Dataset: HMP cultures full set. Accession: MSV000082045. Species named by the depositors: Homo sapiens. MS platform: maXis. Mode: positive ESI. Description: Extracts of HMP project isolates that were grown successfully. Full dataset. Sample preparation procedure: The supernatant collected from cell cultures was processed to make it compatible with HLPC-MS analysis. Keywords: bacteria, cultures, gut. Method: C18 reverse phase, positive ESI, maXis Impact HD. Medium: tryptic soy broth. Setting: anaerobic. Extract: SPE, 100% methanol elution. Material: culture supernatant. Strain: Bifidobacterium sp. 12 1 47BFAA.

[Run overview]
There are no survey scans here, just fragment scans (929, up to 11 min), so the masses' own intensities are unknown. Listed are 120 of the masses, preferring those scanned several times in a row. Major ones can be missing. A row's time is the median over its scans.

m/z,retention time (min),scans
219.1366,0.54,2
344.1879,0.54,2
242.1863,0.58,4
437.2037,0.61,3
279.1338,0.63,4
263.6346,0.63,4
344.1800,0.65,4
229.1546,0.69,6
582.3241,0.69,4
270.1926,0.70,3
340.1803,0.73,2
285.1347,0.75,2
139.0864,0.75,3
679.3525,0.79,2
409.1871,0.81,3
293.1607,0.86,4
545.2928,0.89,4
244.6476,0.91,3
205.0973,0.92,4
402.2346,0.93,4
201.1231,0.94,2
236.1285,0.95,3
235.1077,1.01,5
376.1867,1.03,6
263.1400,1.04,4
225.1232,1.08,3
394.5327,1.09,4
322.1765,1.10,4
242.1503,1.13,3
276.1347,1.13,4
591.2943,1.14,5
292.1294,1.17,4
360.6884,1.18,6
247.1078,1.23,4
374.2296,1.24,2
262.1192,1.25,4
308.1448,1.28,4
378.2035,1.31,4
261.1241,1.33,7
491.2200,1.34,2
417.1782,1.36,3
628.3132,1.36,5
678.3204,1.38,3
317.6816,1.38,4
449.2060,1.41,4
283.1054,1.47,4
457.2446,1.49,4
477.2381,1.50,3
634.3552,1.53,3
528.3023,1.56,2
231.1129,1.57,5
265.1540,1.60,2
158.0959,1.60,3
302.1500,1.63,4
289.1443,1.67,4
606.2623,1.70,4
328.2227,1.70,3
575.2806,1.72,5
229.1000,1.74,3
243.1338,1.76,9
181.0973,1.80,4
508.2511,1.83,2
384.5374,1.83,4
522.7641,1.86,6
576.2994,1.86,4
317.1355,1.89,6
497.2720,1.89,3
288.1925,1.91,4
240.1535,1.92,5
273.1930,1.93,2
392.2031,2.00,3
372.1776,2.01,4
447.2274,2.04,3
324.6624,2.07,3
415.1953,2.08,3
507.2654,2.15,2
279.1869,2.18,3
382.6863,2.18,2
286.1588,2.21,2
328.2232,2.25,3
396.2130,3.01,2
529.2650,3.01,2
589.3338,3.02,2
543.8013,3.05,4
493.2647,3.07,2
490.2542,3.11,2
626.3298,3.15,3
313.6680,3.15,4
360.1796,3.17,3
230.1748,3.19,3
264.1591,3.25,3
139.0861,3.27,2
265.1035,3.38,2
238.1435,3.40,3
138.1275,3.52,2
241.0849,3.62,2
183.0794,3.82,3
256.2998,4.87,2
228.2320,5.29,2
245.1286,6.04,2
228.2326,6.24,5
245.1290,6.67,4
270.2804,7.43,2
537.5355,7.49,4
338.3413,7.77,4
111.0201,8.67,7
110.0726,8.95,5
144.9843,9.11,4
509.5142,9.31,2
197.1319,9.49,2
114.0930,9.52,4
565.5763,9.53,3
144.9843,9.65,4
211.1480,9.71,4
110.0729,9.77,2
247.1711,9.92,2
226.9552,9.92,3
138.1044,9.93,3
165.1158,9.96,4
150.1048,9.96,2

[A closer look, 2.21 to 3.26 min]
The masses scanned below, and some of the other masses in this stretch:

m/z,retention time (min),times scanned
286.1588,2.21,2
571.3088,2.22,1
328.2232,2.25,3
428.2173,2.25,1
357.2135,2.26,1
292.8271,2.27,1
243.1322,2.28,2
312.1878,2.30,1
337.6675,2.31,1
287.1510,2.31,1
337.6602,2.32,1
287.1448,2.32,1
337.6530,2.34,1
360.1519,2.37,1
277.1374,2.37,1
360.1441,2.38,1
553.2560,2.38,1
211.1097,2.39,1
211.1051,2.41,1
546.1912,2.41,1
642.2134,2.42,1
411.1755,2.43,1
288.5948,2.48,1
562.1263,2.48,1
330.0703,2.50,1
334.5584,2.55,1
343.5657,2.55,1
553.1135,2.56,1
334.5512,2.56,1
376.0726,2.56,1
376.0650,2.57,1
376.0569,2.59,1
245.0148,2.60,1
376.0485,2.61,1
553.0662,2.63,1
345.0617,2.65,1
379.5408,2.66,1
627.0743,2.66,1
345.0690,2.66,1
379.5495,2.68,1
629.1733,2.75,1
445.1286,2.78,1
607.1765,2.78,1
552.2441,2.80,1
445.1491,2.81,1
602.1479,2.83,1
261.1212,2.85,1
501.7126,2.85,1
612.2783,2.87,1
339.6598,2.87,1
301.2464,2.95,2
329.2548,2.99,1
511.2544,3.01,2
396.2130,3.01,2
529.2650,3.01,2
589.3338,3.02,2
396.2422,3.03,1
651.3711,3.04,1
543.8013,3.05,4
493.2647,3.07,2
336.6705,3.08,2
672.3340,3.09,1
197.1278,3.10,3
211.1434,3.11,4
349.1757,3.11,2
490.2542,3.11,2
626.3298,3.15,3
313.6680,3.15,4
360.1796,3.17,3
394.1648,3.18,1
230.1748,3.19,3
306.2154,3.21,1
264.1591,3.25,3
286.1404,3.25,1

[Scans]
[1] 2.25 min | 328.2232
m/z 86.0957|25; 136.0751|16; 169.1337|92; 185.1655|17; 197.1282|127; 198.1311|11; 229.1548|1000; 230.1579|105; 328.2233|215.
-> Likely formula C16H29N3O4 ([M+H]+, ion C16H30N3O4+).
Assigned peaks:
  169.1337 = C9H17N2O+
  197.1282 = C10H17N2O2+
  229.1548 = C11H21N2O3+ loss of C5H9NO
  328.2233 = C16H30N3O4+ (precursor)
Possible structures for C16H29N3O4 [M+H]+ (probability):
  50% Diprotin B, CC(C)CC(NC(=O)C1CCCN1C(=O)C(N)C(C)C)C(=O)O
  31% CCC(C)C(NC(=O)C1CCCN1C(=O)C(N)C(C)C)C(=O)O
  19% none of these

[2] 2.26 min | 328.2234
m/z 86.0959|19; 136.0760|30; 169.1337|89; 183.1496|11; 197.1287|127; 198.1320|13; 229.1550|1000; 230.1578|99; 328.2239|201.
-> Likely formula C16H29N3O4 ([M+H]+, ion C16H30N3O4+).
Assigned peaks:
  169.1337 = C9H17N2O+
  197.1287 = C10H17N2O2+
  229.1550 = C11H21N2O3+ loss of C5H9NO
  328.2239 = C16H30N3O4+ (precursor)
Possible structures for C16H29N3O4 [M+H]+ (probability):
  50% Diprotin B, CC(C)CC(NC(=O)C1CCCN1C(=O)C(N)C(C)C)C(=O)O
  31% CCC(C)C(NC(=O)C1CCCN1C(=O)C(N)C(C)C)C(=O)O
  19% none of these

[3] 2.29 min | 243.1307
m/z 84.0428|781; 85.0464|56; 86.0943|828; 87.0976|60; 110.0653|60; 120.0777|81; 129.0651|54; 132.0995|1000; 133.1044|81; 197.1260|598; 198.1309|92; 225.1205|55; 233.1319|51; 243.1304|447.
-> Mass differences fit CH2O2 to 197.1260. No confident formula. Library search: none.

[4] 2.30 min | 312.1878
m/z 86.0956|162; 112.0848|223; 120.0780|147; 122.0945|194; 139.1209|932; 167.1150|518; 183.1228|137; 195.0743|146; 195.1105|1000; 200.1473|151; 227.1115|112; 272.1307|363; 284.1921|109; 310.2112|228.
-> Mass differences fit CO to 284.1921. Fragments with one fitting formula: 86.0956 C5H12N+. No confident formula. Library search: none.

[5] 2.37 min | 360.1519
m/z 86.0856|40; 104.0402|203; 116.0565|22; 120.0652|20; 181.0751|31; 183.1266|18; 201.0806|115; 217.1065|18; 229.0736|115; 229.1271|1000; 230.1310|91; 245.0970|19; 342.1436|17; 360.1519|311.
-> Formula candidates: C14H28NNaO6P+, score 0.09. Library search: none.

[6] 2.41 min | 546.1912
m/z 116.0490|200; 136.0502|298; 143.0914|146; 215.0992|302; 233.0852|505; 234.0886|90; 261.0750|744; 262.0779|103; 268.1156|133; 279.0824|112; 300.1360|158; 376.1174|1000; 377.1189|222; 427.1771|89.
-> Fragments with one fitting formula: 143.0914 C5H11N4O+, 116.0490 C8H6N+. No confident formula. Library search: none.

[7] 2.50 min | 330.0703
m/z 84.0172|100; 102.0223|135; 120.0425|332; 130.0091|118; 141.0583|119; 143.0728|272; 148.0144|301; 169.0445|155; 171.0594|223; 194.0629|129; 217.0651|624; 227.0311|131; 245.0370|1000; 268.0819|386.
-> Formula candidates: C13H11F3N3O4+, score 0.18. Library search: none.

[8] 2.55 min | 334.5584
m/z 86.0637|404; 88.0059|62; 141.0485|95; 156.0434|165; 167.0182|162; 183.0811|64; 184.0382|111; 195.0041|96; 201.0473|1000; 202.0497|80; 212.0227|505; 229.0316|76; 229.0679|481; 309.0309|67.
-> No confident formula. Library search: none.

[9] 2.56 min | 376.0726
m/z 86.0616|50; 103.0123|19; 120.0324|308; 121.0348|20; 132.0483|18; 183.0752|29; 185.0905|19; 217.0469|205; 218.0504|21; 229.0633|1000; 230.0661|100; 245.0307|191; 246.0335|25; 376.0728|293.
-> No confident formula. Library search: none.

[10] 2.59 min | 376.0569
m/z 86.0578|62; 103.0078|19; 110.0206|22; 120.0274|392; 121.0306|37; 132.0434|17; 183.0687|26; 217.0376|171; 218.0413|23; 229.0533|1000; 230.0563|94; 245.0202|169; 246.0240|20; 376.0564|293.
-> No confident formula. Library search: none.

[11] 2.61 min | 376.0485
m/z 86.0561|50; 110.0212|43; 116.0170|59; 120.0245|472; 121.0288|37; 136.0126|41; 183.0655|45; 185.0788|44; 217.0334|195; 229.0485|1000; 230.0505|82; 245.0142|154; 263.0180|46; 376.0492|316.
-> No confident formula. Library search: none.

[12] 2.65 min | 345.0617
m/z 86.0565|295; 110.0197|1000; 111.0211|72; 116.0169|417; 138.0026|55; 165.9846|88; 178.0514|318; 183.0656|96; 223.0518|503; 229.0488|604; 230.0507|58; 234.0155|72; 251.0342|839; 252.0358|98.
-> Formula candidates: C13H12F3N4O2S+, score 0.13. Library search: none.

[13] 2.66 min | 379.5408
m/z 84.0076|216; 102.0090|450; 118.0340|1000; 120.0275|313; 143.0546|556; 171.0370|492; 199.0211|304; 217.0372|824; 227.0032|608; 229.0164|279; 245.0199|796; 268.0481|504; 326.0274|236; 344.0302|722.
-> Fragments with one fitting formula: 84.0076 C3H2NO2+. No confident formula. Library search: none.

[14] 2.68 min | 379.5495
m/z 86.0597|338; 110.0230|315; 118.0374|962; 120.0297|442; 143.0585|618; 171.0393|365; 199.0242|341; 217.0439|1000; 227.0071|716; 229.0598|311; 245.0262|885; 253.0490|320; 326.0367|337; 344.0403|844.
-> Fragments with one fitting formula: 110.0230 C5H4NO2+, 86.0597 C4H8NO+. No confident formula. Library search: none.

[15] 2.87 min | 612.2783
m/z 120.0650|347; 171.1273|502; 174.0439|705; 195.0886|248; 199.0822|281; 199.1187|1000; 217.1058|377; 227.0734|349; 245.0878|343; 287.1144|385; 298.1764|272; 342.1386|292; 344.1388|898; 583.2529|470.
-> Fragments with one fitting formula: 120.0650 C4H10NO3+. Formula candidates: C31H43NNaO10+, score 0.09. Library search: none.

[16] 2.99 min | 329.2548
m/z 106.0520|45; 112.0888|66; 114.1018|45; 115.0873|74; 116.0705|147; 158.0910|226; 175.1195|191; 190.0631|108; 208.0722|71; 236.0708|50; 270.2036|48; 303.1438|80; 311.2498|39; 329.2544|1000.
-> Likely formula C16H32N4O3 ([M+H]+, ion C16H33N4O3+). Class: Carboxylic acids and derivatives.
Assigned peaks:
  106.0520 = C6H6N2+•
  114.1018 = C5H12N3+
  115.0873 = C5H11N2O+
  116.0705 = C5H10NO2+
  158.0910 = C6H12N3O2+
  329.2544 = C16H33N4O3+ (precursor)
Possible structures for C16H32N4O3 [M+H]+ (probability):
  11% C10:0 N-Acyl Arginine, CCCCCCCCCC(=O)NC(CCCNC(=N)N)C(=O)O (in silico)
  89% none of these

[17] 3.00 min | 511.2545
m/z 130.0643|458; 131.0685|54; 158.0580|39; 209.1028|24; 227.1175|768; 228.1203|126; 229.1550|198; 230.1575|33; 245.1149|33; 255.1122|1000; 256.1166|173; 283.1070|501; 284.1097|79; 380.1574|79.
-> Likely formula C27H34N4O6 ([M+H]+, ion C27H35N4O6+).
Assigned peaks:
  130.0643 = C9H8N+
  227.1175 = C14H15N2O+
  229.1550 = C11H21N2O3+
  255.1122 = C15H15N2O2+
  283.1070 = C16H15N2O3+
  380.1574 = C21H22N3O4+

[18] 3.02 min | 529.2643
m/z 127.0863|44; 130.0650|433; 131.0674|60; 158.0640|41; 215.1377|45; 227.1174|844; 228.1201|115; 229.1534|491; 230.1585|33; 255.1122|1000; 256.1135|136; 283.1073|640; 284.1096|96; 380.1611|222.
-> Ion formula probably C27H37N4O7+. Another ion of the same compound would help confirm this.
Assigned peaks:
  127.0863 = C6H11N2O+
  130.0650 = C9H8N+
  215.1377 = C10H19N2O3+
  227.1174 = C14H15N2O+
  229.1534 = C11H21N2O3+
  255.1122 = C15H15N2O2+
  283.1073 = C16H15N2O3+

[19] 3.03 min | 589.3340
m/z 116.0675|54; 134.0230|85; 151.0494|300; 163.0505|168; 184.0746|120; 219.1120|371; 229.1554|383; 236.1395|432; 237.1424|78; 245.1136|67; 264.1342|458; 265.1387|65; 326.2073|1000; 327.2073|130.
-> Likely formula C29H44N6O7 ([M+H]+, ion C29H45N6O7+).
Assigned peaks:
  134.0230 = C7H4NO2+
  151.0494 = C7H7N2O2+
  163.0505 = C8H7N2O2+
  184.0746 = C12H10NO+
  219.1120 = C12H15N2O2+
  229.1554 = C11H21N2O3+
  236.1395 = C12H18N3O2+
  264.1342 = C13H18N3O3+
  326.2073 = C16H28N3O4+
  327.2073 = C20H27N2O2+

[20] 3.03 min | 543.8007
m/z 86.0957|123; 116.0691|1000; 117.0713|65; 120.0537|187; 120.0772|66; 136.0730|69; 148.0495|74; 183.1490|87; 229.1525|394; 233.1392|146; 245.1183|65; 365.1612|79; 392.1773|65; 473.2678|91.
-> Fragments with one fitting formula: 116.0691 C5H10NO2+, 86.0957 C5H12N+. No confident formula. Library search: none.

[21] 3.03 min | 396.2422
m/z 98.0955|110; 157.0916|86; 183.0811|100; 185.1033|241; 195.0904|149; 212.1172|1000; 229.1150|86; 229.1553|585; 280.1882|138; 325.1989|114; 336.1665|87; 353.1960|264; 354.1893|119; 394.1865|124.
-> Fragments with one fitting formula: 98.0955 C6H12N+. No confident formula. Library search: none.

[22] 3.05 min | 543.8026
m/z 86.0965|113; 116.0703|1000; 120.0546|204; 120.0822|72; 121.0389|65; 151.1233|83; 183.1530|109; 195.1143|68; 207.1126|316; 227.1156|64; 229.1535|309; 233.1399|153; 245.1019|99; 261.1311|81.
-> Fragments with one fitting formula: 151.1233 C9H15N2+, 116.0703 C5H10NO2+, 86.0965 C5H12N+. No confident formula. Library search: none.

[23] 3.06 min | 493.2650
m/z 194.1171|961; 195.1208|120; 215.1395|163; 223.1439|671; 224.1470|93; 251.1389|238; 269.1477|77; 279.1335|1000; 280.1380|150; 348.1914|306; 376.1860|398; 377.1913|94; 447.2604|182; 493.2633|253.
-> Likely formula C24H36N4O7 ([M+H]+, ion C24H37N4O7+).
Assigned peaks:
  194.1171 = C11H16NO2+
  215.1395 = C10H19N2O3+
  223.1439 = C12H19N2O2+
  251.1389 = C13H19N2O3+
  269.1477 = C13H21N2O4+
  279.1335 = C14H19N2O4+
  348.1914 = C18H26N3O4+
  376.1860 = C19H26N3O5+
  447.2604 = C23H35N4O5+ loss of CH2O2
  493.2633 = C24H37N4O7+ (precursor)

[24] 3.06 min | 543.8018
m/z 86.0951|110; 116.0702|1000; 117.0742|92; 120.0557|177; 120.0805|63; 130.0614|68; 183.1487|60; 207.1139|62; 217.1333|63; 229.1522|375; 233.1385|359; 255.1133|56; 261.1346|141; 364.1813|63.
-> Fragments with one fitting formula: 120.0805 C8H10N+, 116.0702 C5H10NO2+, 86.0951 C5H12N+. No confident formula. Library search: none.

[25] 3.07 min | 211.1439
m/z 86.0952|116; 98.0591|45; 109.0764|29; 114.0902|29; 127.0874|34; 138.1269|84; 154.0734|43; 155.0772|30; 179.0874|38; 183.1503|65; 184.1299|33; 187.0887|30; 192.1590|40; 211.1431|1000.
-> Tentatively Cyclo(proline-leucine), CC(C)CC1NC(=O)C2CCCN2C1=O or a related isomer (C11H18N2O2, [M+H]+).

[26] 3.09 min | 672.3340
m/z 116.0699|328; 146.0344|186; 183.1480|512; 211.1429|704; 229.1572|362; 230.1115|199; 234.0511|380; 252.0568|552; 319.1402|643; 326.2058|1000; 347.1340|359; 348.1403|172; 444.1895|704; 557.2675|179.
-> Fragments with one fitting formula: 116.0699 C5H10NO2+. No confident formula. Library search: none.

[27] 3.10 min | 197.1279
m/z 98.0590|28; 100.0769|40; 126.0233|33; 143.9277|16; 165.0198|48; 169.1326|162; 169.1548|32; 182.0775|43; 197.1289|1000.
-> Likely formula C10H16N2O2 ([M+H]+, ion C10H17N2O2+).

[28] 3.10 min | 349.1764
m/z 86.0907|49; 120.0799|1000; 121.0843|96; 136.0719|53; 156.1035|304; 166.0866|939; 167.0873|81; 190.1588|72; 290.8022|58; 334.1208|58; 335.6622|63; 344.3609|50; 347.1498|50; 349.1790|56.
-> Likely formula C18H24N2O5 ([M+H]+, ion C18H25N2O5+).
Assigned peaks:
  120.0799 = C8H10N+
  166.0866 = C9H12NO2+
  190.1588 = C13H20N+
  349.1790 = C18H25N2O5+ (precursor)

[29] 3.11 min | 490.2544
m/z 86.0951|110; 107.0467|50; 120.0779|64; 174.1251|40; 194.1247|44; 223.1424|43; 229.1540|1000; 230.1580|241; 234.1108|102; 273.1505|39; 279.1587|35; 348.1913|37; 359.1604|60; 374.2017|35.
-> Ion formula probably C25H36N3O7+. The call may need more than this one scan.
Assigned peaks:
  86.0951 = C5H12N+
  223.1424 = C12H19N2O2+
  229.1540 = C11H21N2O3+
  234.1108 = C13H16NO3+

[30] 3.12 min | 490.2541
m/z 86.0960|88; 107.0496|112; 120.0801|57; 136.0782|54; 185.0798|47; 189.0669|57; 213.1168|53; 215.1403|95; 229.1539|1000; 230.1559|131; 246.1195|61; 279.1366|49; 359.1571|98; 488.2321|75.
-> Fragments with one fitting formula: 120.0801 C8H10N+, 107.0496 C7H7O+, 86.0960 C5H12N+. No confident formula. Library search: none.

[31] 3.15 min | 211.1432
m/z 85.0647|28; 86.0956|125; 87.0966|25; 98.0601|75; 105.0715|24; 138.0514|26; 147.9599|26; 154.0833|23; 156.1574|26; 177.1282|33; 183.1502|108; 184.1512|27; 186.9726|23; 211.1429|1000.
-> Ion formula probably C11H19N2O2+.

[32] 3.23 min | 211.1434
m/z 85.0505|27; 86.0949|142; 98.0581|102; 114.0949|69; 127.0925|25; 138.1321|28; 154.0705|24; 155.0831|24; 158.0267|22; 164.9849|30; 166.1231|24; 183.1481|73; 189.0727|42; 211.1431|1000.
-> Composition C11H19N2O2+; not identified further.

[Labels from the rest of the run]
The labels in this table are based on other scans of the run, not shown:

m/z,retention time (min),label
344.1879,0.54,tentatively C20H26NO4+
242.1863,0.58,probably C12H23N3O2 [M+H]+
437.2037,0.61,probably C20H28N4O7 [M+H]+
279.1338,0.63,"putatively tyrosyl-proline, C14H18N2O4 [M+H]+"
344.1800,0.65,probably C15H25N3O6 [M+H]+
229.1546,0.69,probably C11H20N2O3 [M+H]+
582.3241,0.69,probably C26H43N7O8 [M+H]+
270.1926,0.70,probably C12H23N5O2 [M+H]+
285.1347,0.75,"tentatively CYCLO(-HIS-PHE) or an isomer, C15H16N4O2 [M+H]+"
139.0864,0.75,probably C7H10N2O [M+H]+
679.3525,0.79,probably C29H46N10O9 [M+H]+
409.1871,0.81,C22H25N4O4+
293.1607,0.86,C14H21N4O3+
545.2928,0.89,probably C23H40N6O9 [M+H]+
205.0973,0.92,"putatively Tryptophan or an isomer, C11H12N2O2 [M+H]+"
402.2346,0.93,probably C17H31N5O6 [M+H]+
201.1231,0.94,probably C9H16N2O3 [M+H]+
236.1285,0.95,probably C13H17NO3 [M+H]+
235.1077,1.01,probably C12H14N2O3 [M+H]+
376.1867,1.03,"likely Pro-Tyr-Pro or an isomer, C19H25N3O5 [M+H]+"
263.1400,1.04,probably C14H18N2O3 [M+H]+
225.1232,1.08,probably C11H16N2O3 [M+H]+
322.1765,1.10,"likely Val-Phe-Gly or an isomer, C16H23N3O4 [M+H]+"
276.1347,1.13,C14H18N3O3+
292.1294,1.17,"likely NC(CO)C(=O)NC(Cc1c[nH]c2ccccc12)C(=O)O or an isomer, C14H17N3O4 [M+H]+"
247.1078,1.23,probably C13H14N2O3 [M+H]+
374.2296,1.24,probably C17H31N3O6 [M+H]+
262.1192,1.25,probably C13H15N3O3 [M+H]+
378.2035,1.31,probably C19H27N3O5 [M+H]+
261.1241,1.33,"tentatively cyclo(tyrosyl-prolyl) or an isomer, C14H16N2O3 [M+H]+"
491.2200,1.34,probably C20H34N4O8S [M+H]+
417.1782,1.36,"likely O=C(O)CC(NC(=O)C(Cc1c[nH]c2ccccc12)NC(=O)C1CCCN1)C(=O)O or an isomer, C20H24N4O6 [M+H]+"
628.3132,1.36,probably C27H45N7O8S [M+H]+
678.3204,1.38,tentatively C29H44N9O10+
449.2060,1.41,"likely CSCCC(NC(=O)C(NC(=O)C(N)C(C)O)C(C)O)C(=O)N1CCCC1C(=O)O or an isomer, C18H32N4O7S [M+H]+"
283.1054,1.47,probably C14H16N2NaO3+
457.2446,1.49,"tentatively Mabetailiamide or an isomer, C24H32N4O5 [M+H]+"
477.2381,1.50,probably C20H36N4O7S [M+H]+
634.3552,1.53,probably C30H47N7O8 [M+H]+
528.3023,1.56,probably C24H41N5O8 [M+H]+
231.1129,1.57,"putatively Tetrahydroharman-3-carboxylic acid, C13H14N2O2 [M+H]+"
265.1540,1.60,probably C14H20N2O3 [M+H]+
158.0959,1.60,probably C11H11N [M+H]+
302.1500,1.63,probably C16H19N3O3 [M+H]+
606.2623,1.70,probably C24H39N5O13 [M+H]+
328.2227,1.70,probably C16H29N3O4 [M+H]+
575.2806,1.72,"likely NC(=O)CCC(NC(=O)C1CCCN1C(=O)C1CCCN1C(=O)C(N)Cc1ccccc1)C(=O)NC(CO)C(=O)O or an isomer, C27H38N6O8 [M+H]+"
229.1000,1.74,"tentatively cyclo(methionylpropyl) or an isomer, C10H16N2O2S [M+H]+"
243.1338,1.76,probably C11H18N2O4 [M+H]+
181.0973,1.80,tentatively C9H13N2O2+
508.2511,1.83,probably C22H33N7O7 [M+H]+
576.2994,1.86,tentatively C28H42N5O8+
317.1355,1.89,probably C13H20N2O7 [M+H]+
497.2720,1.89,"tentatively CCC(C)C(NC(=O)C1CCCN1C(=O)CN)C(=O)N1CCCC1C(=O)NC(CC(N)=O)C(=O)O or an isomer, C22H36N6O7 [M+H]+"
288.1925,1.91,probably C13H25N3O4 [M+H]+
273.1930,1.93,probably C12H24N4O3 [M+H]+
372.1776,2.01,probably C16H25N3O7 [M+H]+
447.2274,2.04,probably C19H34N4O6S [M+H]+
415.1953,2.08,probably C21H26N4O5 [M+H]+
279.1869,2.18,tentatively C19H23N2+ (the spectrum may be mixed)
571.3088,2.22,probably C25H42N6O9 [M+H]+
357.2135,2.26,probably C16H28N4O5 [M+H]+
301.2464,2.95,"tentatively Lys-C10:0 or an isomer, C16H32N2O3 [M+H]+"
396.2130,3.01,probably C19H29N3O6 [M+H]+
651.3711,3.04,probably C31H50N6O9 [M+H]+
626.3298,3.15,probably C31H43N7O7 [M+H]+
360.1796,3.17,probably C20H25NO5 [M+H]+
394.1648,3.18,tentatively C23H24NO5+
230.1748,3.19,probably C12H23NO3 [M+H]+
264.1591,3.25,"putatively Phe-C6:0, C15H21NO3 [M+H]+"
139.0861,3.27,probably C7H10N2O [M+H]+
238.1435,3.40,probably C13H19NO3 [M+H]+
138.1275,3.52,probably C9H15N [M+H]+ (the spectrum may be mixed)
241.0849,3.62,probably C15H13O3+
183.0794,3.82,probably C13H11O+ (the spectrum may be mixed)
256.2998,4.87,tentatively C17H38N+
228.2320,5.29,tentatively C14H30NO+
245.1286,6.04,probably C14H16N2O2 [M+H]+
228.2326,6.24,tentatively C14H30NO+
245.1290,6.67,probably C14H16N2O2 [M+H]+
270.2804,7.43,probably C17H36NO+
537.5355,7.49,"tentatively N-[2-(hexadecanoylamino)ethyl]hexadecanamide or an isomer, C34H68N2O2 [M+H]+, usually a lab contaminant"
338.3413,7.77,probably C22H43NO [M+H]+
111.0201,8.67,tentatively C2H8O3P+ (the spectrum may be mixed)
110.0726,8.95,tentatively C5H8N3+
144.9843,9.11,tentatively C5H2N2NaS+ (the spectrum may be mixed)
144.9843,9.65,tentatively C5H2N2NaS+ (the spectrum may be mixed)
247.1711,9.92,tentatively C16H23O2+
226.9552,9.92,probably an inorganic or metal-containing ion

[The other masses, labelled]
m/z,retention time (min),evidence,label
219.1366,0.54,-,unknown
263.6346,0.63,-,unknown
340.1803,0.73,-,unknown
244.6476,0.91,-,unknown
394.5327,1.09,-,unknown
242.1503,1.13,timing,probably [M+NH4]+ of the molecule that gives 225.1232 (C11H16N2O3)
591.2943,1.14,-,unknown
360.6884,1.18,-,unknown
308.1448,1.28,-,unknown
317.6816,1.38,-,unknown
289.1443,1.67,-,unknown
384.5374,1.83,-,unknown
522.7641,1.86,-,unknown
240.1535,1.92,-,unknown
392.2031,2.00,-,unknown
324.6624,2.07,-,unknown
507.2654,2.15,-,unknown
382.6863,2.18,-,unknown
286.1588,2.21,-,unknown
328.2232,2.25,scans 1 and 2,probably C16H29N3O4 [M+H]+
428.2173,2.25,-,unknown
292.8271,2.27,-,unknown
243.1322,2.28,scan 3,unknown
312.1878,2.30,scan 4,unknown
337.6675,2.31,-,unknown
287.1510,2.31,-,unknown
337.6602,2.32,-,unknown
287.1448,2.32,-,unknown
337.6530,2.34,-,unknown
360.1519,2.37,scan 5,unknown
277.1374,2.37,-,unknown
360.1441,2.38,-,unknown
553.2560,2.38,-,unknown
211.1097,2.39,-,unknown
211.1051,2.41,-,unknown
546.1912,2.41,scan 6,unknown
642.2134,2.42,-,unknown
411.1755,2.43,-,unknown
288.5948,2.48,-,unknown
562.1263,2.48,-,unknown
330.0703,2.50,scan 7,unknown
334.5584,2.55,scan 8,unknown
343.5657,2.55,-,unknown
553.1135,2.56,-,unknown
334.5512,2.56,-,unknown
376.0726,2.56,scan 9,unknown
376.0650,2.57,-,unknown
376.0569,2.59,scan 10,unknown
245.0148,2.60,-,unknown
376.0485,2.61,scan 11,unknown
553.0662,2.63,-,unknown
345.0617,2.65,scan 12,unknown
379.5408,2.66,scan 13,unknown
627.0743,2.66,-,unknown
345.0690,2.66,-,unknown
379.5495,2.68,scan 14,unknown
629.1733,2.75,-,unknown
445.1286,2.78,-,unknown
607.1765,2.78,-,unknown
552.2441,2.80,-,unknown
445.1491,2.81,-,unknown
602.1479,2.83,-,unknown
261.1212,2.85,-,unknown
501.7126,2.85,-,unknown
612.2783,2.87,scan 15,unknown
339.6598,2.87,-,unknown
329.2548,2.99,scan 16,probably C16H32N4O3 [M+H]+
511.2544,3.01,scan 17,probably C27H34N4O6 [M+H]+
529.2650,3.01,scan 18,tentatively C27H37N4O7+
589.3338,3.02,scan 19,probably C29H44N6O7 [M+H]+
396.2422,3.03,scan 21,unknown
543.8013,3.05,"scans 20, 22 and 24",unknown
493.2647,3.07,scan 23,probably C24H36N4O7 [M+H]+
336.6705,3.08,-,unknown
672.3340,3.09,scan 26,unknown
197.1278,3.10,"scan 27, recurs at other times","probably C10H16N2O2 [M+H]+ (perhaps background, or a peak's tail)"
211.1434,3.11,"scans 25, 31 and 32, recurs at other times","tentatively Cyclo(proline-leucine) or an isomer, C11H18N2O2 [M+H]+ (perhaps background, or a peak's tail)"
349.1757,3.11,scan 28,probably C18H24N2O5 [M+H]+
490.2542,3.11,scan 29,tentatively C25H36N3O7+
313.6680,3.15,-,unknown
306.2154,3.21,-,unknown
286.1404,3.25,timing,probably [M+Na]+ of the molecule that gives 264.1591 (putatively Phe-C6:0)
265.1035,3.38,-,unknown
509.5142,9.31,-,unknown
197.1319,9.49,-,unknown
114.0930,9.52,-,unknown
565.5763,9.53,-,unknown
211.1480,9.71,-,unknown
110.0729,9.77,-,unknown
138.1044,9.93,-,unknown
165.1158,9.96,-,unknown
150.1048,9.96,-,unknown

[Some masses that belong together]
- At 1.08 min, 2 masses probably come from one molecule, C11H16N2O3: 225.1232 [M+H]+ and 242.1503 [M+NH4]+.
- At 3.25 min, 2 masses probably come from one molecule, putatively Phe-C6:0 (C15H21NO3): 264.1591 [M+H]+ and 286.1404 [M+Na]+.